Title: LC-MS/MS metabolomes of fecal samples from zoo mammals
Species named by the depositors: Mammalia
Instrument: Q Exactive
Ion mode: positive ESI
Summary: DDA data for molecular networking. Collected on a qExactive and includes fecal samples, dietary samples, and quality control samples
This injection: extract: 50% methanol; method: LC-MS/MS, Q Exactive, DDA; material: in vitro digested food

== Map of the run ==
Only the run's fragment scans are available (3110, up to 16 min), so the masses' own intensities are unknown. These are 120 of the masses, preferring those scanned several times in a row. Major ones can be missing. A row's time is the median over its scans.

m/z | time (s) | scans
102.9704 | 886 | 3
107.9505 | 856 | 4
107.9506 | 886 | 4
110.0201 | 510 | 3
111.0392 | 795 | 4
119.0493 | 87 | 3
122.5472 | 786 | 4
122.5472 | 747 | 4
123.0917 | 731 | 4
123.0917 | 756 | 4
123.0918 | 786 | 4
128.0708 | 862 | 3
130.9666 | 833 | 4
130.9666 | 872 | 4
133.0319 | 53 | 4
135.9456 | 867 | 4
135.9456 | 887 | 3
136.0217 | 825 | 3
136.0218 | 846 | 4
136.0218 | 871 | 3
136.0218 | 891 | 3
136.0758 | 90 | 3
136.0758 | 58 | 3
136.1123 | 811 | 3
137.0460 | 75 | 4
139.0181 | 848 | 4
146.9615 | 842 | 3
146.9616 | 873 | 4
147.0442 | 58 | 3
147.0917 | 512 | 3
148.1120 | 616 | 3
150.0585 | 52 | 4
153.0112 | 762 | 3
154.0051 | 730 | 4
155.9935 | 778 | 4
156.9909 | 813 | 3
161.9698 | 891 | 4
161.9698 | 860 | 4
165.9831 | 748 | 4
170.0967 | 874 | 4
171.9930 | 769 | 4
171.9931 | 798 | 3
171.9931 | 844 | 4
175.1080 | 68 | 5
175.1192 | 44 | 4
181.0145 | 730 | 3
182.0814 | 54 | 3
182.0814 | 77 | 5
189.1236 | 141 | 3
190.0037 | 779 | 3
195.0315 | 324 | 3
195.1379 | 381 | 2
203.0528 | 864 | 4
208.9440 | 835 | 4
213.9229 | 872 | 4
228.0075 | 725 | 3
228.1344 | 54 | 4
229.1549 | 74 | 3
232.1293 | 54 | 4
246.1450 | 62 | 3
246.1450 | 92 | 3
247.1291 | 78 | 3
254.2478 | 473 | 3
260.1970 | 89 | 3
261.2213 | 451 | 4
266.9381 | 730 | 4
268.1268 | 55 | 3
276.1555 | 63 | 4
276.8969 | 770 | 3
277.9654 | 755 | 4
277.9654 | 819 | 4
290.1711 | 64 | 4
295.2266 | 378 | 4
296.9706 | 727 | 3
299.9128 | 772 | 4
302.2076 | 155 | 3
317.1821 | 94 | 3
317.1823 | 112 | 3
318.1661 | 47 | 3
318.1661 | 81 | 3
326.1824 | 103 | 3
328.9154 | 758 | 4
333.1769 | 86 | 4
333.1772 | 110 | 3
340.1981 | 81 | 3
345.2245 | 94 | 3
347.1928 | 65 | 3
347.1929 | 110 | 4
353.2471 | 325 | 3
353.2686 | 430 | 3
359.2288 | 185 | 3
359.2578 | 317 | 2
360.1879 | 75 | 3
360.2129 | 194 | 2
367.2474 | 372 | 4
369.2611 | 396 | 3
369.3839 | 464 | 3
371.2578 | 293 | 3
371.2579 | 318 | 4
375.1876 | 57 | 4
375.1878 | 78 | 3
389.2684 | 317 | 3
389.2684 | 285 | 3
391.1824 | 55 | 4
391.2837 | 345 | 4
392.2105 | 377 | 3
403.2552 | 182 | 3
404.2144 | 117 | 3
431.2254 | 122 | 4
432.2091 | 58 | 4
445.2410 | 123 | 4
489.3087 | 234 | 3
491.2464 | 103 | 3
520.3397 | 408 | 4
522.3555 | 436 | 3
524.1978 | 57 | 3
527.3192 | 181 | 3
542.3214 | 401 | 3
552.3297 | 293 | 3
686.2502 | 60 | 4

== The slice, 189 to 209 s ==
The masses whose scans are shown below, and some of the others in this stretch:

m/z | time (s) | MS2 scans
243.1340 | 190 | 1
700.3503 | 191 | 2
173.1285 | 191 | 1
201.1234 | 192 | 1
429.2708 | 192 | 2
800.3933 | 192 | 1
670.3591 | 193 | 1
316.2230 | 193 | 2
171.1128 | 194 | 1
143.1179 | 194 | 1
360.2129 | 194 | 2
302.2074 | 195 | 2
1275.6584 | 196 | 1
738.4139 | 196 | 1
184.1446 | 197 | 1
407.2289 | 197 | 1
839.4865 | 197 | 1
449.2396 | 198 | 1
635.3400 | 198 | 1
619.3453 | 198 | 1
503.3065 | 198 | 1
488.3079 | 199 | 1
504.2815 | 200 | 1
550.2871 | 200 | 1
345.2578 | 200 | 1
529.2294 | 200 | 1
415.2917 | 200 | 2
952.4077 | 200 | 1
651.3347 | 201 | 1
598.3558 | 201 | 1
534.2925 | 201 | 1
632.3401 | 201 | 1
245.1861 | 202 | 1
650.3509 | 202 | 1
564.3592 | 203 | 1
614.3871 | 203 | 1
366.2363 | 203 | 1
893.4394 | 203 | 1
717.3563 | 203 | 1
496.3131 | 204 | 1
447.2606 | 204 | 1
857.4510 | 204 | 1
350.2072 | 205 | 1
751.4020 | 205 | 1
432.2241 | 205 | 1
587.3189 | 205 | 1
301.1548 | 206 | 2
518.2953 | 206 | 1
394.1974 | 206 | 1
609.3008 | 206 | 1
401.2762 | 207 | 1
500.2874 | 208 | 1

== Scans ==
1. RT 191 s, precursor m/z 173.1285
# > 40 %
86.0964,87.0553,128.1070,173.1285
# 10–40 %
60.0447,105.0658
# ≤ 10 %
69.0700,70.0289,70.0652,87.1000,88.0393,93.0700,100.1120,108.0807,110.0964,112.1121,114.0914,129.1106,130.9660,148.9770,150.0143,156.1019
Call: Ion formula C8H17N2O2+; adduct and structure open.
Fragment ions:
173.1285: C8H17N2O2+ precursor
128.1070: C7H14NO+ loss of CH3NO
112.1121: C7H14N+ loss of CH3NO2
110.0964: C7H12N+ loss of CH5NO2
105.0658: C3H9N2O2+ loss of C5H8
100.1120: C6H14N+ loss of C2H3NO2
87.0553: C3H7N2O+ loss of C5H10O
86.0964: C5H12N+ loss of C3H5NO2
70.0289: C3H4NO+
69.0700: C5H9+
60.0447: C2H6NO+

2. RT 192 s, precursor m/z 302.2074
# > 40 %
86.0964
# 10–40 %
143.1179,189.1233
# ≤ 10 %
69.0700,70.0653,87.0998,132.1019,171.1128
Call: C14H28N3O4+; most likely C14H27N3O4 as [M+H]+. No structure assigned.
Chance of each structure for C14H27N3O4 [M+H]+:
0.13 CC(C)CC(N)C(=O)NCC(=O)NC(CC(C)C)C(=O)O
0.08 Leu-Gly-Ile, CCC(C)C(NC(=O)CNC(=O)C(N)CC(C)C)C(=O)O
0.07 Ile-Gly-Leu, CCC(C)C(N)C(=O)NCC(=O)NC(CC(C)C)C(=O)O
0.05 Ile-Gly-Ile, CCC(C)C(N)C(=O)NCC(=O)NC(C(=O)O)C(C)CC
0.67 none of these
Fragment ions:
189.1233: C8H17N2O3+
171.1128: C8H15N2O2+
143.1179: C7H15N2O+
132.1019: C6H14NO2+
86.0964: C5H12N+

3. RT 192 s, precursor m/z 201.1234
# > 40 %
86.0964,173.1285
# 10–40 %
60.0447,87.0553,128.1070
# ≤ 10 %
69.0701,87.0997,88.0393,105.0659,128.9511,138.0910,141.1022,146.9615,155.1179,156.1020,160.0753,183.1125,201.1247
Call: Ion formula C9H17N2O3+; adduct and structure open. Possibly formed in the source.
Fragment ions:
201.1247: C9H17N2O3+ precursor
173.1285: C8H17N2O2+ loss of CO
156.1020: C8H14NO2+ loss of CH3NO
141.1022: C7H13N2O+ loss of C2H4O2
128.1070: C7H14NO+ loss of C2H3NO2
105.0659: C3H9N2O2+ loss of C6H8O
87.0553: C3H7N2O+
86.0964: C5H12N+
60.0447: C2H6NO+

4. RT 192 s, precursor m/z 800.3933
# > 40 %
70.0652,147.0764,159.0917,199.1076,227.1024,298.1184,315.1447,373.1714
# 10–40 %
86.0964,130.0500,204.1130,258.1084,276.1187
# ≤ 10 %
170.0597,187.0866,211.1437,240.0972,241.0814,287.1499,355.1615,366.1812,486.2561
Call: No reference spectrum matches. No confident formula. By mass alone: 159.0917 C10H11N2+, 147.0764 C5H11N2O3+, 130.0500 C5H8NO3+, 86.0964 C5H12N+, 70.0652 C4H8N+.

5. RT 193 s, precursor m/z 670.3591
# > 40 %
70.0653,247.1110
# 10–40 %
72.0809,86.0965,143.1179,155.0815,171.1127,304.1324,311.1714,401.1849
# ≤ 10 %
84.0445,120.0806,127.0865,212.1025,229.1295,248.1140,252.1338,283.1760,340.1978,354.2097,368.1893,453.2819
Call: Tentative composition C38H48N5O6+.
Fragment ions:
340.1978: C15H26N5O4+
311.1714: C14H23N4O4+
304.1324: C20H18NO2+
283.1760: C13H23N4O3+
252.1338: C12H18N3O3+
247.1110: C18H15O+
229.1295: C9H17N4O3+
212.1025: C9H14N3O3+
171.1127: C8H15N2O2+
155.0815: C7H11N2O2+
143.1179: C7H15N2O+
127.0865: C6H11N2O+
86.0965: C5H12N+
72.0809: C4H10N+
70.0653: C4H8N+

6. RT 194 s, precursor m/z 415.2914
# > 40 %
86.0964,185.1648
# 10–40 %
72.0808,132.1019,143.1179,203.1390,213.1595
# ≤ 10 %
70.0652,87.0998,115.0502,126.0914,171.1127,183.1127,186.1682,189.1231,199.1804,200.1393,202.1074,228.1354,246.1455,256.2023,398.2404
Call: C20H39N4O5+; most likely C20H38N4O5 as [M+H]+. No structure assigned.
Fragment ions:
213.1595: C11H21N2O2+
203.1390: C9H19N2O3+
185.1648: C10H21N2O+
171.1127: C8H15N2O2+
143.1179: C7H15N2O+
132.1019: C6H14NO2+
86.0964: C5H12N+
72.0808: C4H10N+
70.0652: C4H8N+

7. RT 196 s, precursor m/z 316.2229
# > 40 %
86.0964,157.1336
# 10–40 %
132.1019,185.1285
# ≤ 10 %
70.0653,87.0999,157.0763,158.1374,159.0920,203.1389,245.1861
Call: C15H30N3O4+; most likely C15H29N3O4 as [M+H]+. No structure assigned.
Chance of each structure for C15H29N3O4 [M+H]+:
0.08 Ala-Ile-Ile, CCC(C)C(NC(=O)C(NC(=O)C(C)N)C(C)CC)C(=O)O
0.06 Ala-Ile-Leu, CCC(C)C(NC(=O)C(C)N)C(=O)NC(CC(C)C)C(=O)O
0.05 Ala-Leu-Ile, CCC(C)C(NC(=O)C(CC(C)C)NC(=O)C(C)N)C(=O)O
0.03 Ala-Leu-Leu, CC(C)CC(NC(=O)C(CC(C)C)NC(=O)C(C)N)C(=O)O
0.78 none of these
Fragment ions:
203.1389: C9H19N2O3+
185.1285: C9H17N2O2+
157.1336: C8H17N2O+
132.1019: C6H14NO2+
86.0964: C5H12N+
70.0653: C4H8N+

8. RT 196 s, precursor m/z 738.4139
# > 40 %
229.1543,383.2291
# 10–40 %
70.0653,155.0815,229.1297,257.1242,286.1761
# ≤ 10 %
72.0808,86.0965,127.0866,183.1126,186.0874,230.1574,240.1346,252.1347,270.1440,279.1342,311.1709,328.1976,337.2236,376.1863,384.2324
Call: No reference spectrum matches. No confident formula. By mass alone: 155.0815 C7H11N2O2+, 86.0965 C5H12N+, 72.0808 C4H10N+, 70.0653 C4H8N+.

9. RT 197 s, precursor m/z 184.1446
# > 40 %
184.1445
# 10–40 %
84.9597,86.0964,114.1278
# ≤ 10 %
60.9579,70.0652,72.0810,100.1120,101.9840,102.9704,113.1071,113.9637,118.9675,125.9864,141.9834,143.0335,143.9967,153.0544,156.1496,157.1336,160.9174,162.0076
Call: Tentative composition C9H18N3O+.
Fragment ions:
184.1445: C9H18N3O+ precursor
157.1336: C8H17N2O+ loss of HCN
156.1496: C8H18N3+ loss of CO
114.1278: C7H16N+ loss of C2H2N2O
113.1071: C6H13N2+ loss of C3H5NO
100.1120: C6H14N+ loss of C3H4N2O
86.0964: C5H12N+ loss of C4H6N2O
72.0810: C4H10N+
70.0652: C4H8N+

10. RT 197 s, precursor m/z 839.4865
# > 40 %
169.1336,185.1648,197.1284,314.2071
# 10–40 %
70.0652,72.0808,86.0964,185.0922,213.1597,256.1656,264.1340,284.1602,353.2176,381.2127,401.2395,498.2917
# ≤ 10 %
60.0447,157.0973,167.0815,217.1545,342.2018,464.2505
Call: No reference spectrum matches. No confident formula. By mass alone: 169.1336 C9H17N2O+, 167.0815 C8H11N2O2+, 157.0973 C7H13N2O2+, 86.0964 C5H12N+, 72.0808 C4H10N+, 70.0652 C4H8N+, 60.0447 C2H6NO+.

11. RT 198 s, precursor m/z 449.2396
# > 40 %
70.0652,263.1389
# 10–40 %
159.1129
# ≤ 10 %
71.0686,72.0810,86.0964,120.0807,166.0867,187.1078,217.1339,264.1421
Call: C22H33N4O6+; most likely C22H32N4O6 as [M+H]+. No structure assigned.
Chance of each structure for C22H32N4O6 [M+H]+:
0.21 CC(C)C(NC(=O)C(N)CO)C(=O)N1CCCC1C(=O)NC(Cc1ccccc1)C(=O)O (in silico)
0.79 none of these
Fragment ions:
263.1389: C14H19N2O3+
159.1129: C7H15N2O2+
70.0652: C4H8N+

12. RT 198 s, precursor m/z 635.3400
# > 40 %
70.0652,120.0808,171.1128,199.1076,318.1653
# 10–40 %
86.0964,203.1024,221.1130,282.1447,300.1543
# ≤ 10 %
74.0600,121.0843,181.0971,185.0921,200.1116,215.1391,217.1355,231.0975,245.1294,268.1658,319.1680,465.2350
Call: Tentative composition C30H47N6O9+.
Fragment ions:
318.1653: C13H24N3O6+
300.1543: C11H20N6O4+•
282.1447: C13H20N3O4+
245.1294: C14H17N2O2+
231.0975: C9H15N2O5+
221.1130: C8H17N2O5+
203.1024: C8H15N2O4+
199.1076: C9H15N2O3+
185.0921: C8H13N2O3+
181.0971: C9H13N2O2+
171.1128: C8H15N2O2+
120.0808: C8H10N+
86.0964: C5H12N+
70.0652: C4H8N+

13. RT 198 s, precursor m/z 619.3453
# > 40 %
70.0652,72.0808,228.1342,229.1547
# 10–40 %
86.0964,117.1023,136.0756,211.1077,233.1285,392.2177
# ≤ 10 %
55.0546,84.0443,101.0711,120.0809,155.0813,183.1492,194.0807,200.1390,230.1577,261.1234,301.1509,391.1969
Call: Tentatively CCC(C)C(NC(=O)C(Cc1ccc(O)cc1)NC(=O)C(CCC(N)=O)NC(=O)C1CCCN1C(=O)C(N)C(C)C)C(=O)O or a related isomer (C30H46N6O8, [M+H]+).
Fragment ions:
392.2177: C20H30N3O5+
261.1234: C14H17N2O3+
233.1285: C13H17N2O2+
229.1547: C11H21N2O3+
228.1342: C10H18N3O3+
211.1077: C10H15N2O3+
200.1390: C9H18N3O2+
136.0756: C8H10NO+
120.0809: C8H10N+
117.1023: C5H13N2O+
86.0964: C5H12N+
72.0808: C4H10N+
70.0652: C4H8N+

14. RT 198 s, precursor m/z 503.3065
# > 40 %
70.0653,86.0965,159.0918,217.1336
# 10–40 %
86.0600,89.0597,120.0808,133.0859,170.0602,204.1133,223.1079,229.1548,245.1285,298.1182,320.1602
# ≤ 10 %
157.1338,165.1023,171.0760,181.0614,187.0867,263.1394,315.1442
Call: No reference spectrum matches. No confident formula. By mass alone: 171.0760 C7H11N2O3+, 165.1023 C9H13N2O+, 159.0918 C10H11N2+, 157.1338 C8H17N2O+, 133.0859 C6H13O3+, 120.0808 C8H10N+, 89.0597 C4H9O2+, 86.0965 C5H12N+, 86.0600 C4H8NO+, 70.0653 C4H8N+.

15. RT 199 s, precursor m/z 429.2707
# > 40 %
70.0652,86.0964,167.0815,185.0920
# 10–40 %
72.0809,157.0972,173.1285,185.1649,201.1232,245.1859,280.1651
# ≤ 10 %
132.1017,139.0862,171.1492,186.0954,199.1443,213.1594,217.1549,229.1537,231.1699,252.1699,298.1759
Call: C20H37N4O6+; most likely C20H36N4O6 as [M+H]+. No structure assigned.
Fragment ions:
298.1759: C14H24N3O4+
280.1651: C14H22N3O3+
245.1859: C12H25N2O3+
213.1594: C11H21N2O2+
201.1232: C9H17N2O3+
199.1443: C10H19N2O2+
185.1649: C10H21N2O+
185.0920: C8H13N2O3+
173.1285: C8H17N2O2+
171.1492: C9H19N2O+
167.0815: C8H11N2O2+
157.0972: C7H13N2O2+
86.0964: C5H12N+
72.0809: C4H10N+
70.0652: C4H8N+

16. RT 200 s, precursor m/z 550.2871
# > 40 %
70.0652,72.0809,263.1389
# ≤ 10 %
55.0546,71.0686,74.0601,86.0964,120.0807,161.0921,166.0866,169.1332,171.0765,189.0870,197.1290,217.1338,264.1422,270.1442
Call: Ion formula C26H40N5O8+; adduct and structure open. Likely class: Polypeptides. A better scan would help confirm this.
Fragment ions:
263.1389: C14H19N2O3+
189.0870: C7H13N2O4+
171.0765: C7H11N2O3+
72.0809: C4H10N+
70.0652: C4H8N+

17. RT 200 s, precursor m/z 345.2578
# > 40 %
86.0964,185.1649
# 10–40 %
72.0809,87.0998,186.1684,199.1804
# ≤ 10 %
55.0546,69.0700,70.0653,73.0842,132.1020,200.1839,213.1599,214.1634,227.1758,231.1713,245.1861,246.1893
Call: Tentative composition C17H34N3O4+. What was isolated is the M+1 isotope of that ion.

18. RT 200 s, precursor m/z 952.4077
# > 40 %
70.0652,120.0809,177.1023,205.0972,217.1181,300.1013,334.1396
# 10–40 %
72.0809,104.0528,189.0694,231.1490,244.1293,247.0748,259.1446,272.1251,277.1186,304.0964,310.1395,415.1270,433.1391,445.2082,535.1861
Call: Tentative composition C41H62N9O15S+.
Fragment ions:
231.1490: C14H19N2O+
217.1181: C9H17N2O4+
177.1023: C10H13N2O+
120.0809: C8H10N+
104.0528: C4H10NS+
72.0809: C4H10N+
70.0652: C4H8N+

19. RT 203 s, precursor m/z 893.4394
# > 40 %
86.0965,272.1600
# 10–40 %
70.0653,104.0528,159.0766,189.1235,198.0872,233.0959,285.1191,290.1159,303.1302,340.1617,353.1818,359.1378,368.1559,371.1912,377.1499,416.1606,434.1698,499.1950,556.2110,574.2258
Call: Tentative composition C44H61N8O12+. Another ion of the same compound would help confirm this.
Fragment ions:
574.2258: C25H32N7O9+
371.1912: C15H31O10+
359.1378: C20H17N5O2+•
340.1617: C14H22N5O5+
303.1302: C11H19N4O6+
290.1159: C15H12N7+
285.1191: C11H17N4O5+
272.1600: C12H22N3O4+
198.0872: C8H12N3O3+
189.1235: C8H17N2O3+
159.0766: C6H11N2O3+
86.0965: C5H12N+
70.0653: C4H8N+

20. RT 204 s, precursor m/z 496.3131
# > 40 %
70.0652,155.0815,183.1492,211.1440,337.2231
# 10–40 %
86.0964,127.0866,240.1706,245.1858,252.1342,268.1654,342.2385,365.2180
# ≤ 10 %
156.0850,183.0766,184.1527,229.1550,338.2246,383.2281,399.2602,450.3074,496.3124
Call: C24H42N5O6+; most likely C24H41N5O6 as [M+H]+. No structure assigned.
Chance of each structure for C24H41N5O6 [M+H]+:
0.10 CCC(C)C(NC(=O)C1CCCN1C(=O)C1CCCN1C(=O)CN)C(=O)NC(CC(C)C)C(=O)O (in silico)
0.06 CCC(C)C(NC(=O)C1CCCN1C(=O)CNC(=O)C(CC(C)C)NC(=O)C1CCCN1)C(=O)O (in silico)
0.84 none of these
Fragment ions:
496.3124: C24H42N5O6+ precursor
399.2602: C19H35N4O5+ loss of C5H7NO
365.2180: C18H29N4O4+
342.2385: C17H32N3O4+
337.2231: C17H29N4O3+
268.1654: C13H22N3O3+
252.1342: C12H18N3O3+
245.1858: C12H25N2O3+
240.1706: C12H22N3O2+
229.1550: C11H21N2O3+
211.1440: C11H19N2O2+
183.1492: C10H19N2O+
155.0815: C7H11N2O2+
127.0866: C6H11N2O+
86.0964: C5H12N+
70.0652: C4H8N+

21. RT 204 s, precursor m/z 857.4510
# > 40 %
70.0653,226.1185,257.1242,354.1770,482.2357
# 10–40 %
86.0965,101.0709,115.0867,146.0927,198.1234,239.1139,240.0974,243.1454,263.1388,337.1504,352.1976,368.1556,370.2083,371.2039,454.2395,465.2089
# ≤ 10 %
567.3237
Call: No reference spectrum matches. No confident formula. By mass alone: 146.0927 C5H12N3O2+, 115.0867 C5H11N2O+, 101.0709 C4H9N2O+, 86.0965 C5H12N+, 70.0653 C4H8N+.

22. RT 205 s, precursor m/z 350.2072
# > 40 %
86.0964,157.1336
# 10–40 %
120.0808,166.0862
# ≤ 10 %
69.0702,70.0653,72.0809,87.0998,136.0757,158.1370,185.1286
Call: [M+H]+ of C18H27N3O4; probably Ile-Ala-Phe, CCC(C)C(N)C(=O)NC(C)C(=O)NC(Cc1ccccc1)C(=O)O or a near isomer. Likely class: Polypeptides.
Fragment ions:
185.1286: C9H17N2O2+
166.0862: C9H12NO2+
157.1336: C8H17N2O+
120.0808: C8H10N+
86.0964: C5H12N+
70.0653: C4H8N+

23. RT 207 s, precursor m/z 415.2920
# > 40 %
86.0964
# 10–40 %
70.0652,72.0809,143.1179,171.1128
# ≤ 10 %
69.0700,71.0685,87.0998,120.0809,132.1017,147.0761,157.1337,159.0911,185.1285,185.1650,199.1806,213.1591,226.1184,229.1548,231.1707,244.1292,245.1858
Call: Tentatively CC(C)CC(NC(=O)C(CC(C)C)NC(=O)C(NC(=O)C(C)N)C(C)C)C(=O)O or a related isomer (C20H38N4O5, [M+H]+).
Fragment ions:
245.1858: C12H25N2O3+
226.1184: C10H16N3O3+
185.1650: C10H21N2O+
185.1285: C9H17N2O2+
171.1128: C8H15N2O2+
157.1337: C8H17N2O+
143.1179: C7H15N2O+
120.0809: C8H10N+
86.0964: C5H12N+
72.0809: C4H10N+
70.0652: C4H8N+

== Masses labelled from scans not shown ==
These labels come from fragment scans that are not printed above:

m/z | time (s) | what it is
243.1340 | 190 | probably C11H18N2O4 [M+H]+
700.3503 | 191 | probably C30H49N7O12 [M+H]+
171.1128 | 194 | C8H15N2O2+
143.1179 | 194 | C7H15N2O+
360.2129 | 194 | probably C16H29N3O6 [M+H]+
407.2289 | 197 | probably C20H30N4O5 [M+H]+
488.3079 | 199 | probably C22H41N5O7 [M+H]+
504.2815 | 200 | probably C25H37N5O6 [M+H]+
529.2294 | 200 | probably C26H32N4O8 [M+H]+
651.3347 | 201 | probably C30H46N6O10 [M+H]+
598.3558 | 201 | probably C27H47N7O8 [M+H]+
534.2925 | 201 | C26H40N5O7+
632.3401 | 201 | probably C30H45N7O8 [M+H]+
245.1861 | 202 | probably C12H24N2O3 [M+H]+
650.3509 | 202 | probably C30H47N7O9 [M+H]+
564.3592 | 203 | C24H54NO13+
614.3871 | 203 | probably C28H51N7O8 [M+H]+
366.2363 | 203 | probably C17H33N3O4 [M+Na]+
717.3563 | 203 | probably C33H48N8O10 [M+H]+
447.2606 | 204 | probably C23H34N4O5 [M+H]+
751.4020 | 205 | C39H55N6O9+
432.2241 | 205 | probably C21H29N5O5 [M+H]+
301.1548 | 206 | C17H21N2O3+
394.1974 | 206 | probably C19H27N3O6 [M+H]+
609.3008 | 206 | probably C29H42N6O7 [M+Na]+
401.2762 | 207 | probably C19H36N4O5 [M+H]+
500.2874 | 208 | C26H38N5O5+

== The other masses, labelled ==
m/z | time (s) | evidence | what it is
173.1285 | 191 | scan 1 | C8H17N2O2+
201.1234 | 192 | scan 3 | C9H17N2O3+
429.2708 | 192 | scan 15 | probably C20H36N4O6 [M+H]+
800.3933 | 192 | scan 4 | unlabelled
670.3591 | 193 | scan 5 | tentatively C38H48N5O6+
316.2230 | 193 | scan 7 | probably C15H29N3O4 [M+H]+
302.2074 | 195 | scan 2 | probably C14H27N3O4 [M+H]+
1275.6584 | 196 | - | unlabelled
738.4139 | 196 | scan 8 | unlabelled
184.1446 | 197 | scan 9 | tentatively C9H18N3O+
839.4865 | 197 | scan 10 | unlabelled
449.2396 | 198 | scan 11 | probably C22H32N4O6 [M+H]+
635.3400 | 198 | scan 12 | tentatively C30H47N6O9+
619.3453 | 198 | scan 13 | tentatively CCC(C)C(NC(=O)C(Cc1ccc(O)cc1)NC(=O)C(CCC(N)=O)NC(=O)C1CCCN1C(=O)C(N)C(C)C)C(=O)O or an isomer, C30H46N6O8 [M+H]+
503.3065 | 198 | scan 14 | unlabelled
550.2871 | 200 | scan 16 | probably C26H40N5O8+
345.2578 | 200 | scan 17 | perhaps an isotope peak of C17H34N3O4+
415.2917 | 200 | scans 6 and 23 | tentatively CC(C)CC(NC(=O)C(CC(C)C)NC(=O)C(NC(=O)C(C)N)C(C)C)C(=O)O or an isomer, C20H38N4O5 [M+H]+
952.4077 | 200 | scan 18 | tentatively C41H62N9O15S+
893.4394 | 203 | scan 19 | tentatively C44H61N8O12+
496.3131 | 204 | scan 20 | probably C24H41N5O6 [M+H]+
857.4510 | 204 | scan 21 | unlabelled
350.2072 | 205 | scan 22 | likely Ile-Ala-Phe or an isomer, C18H27N3O4 [M+H]+
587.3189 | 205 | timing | probably [M+H]+ of the molecule that gives 609.3008 (C29H42N6O7)
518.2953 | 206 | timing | probably [M+Na]+ of the molecule that gives 496.3131 (C24H41N5O6)

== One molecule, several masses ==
- At 204 s, 2 masses probably come from one molecule, C24H41N5O6: 496.3131 [M+H]+ and 518.2953 [M+Na]+.
- At 206 s, 2 masses probably come from one molecule, C29H42N6O7: 609.3008 [M+Na]+ and 587.3189 [M+H]+.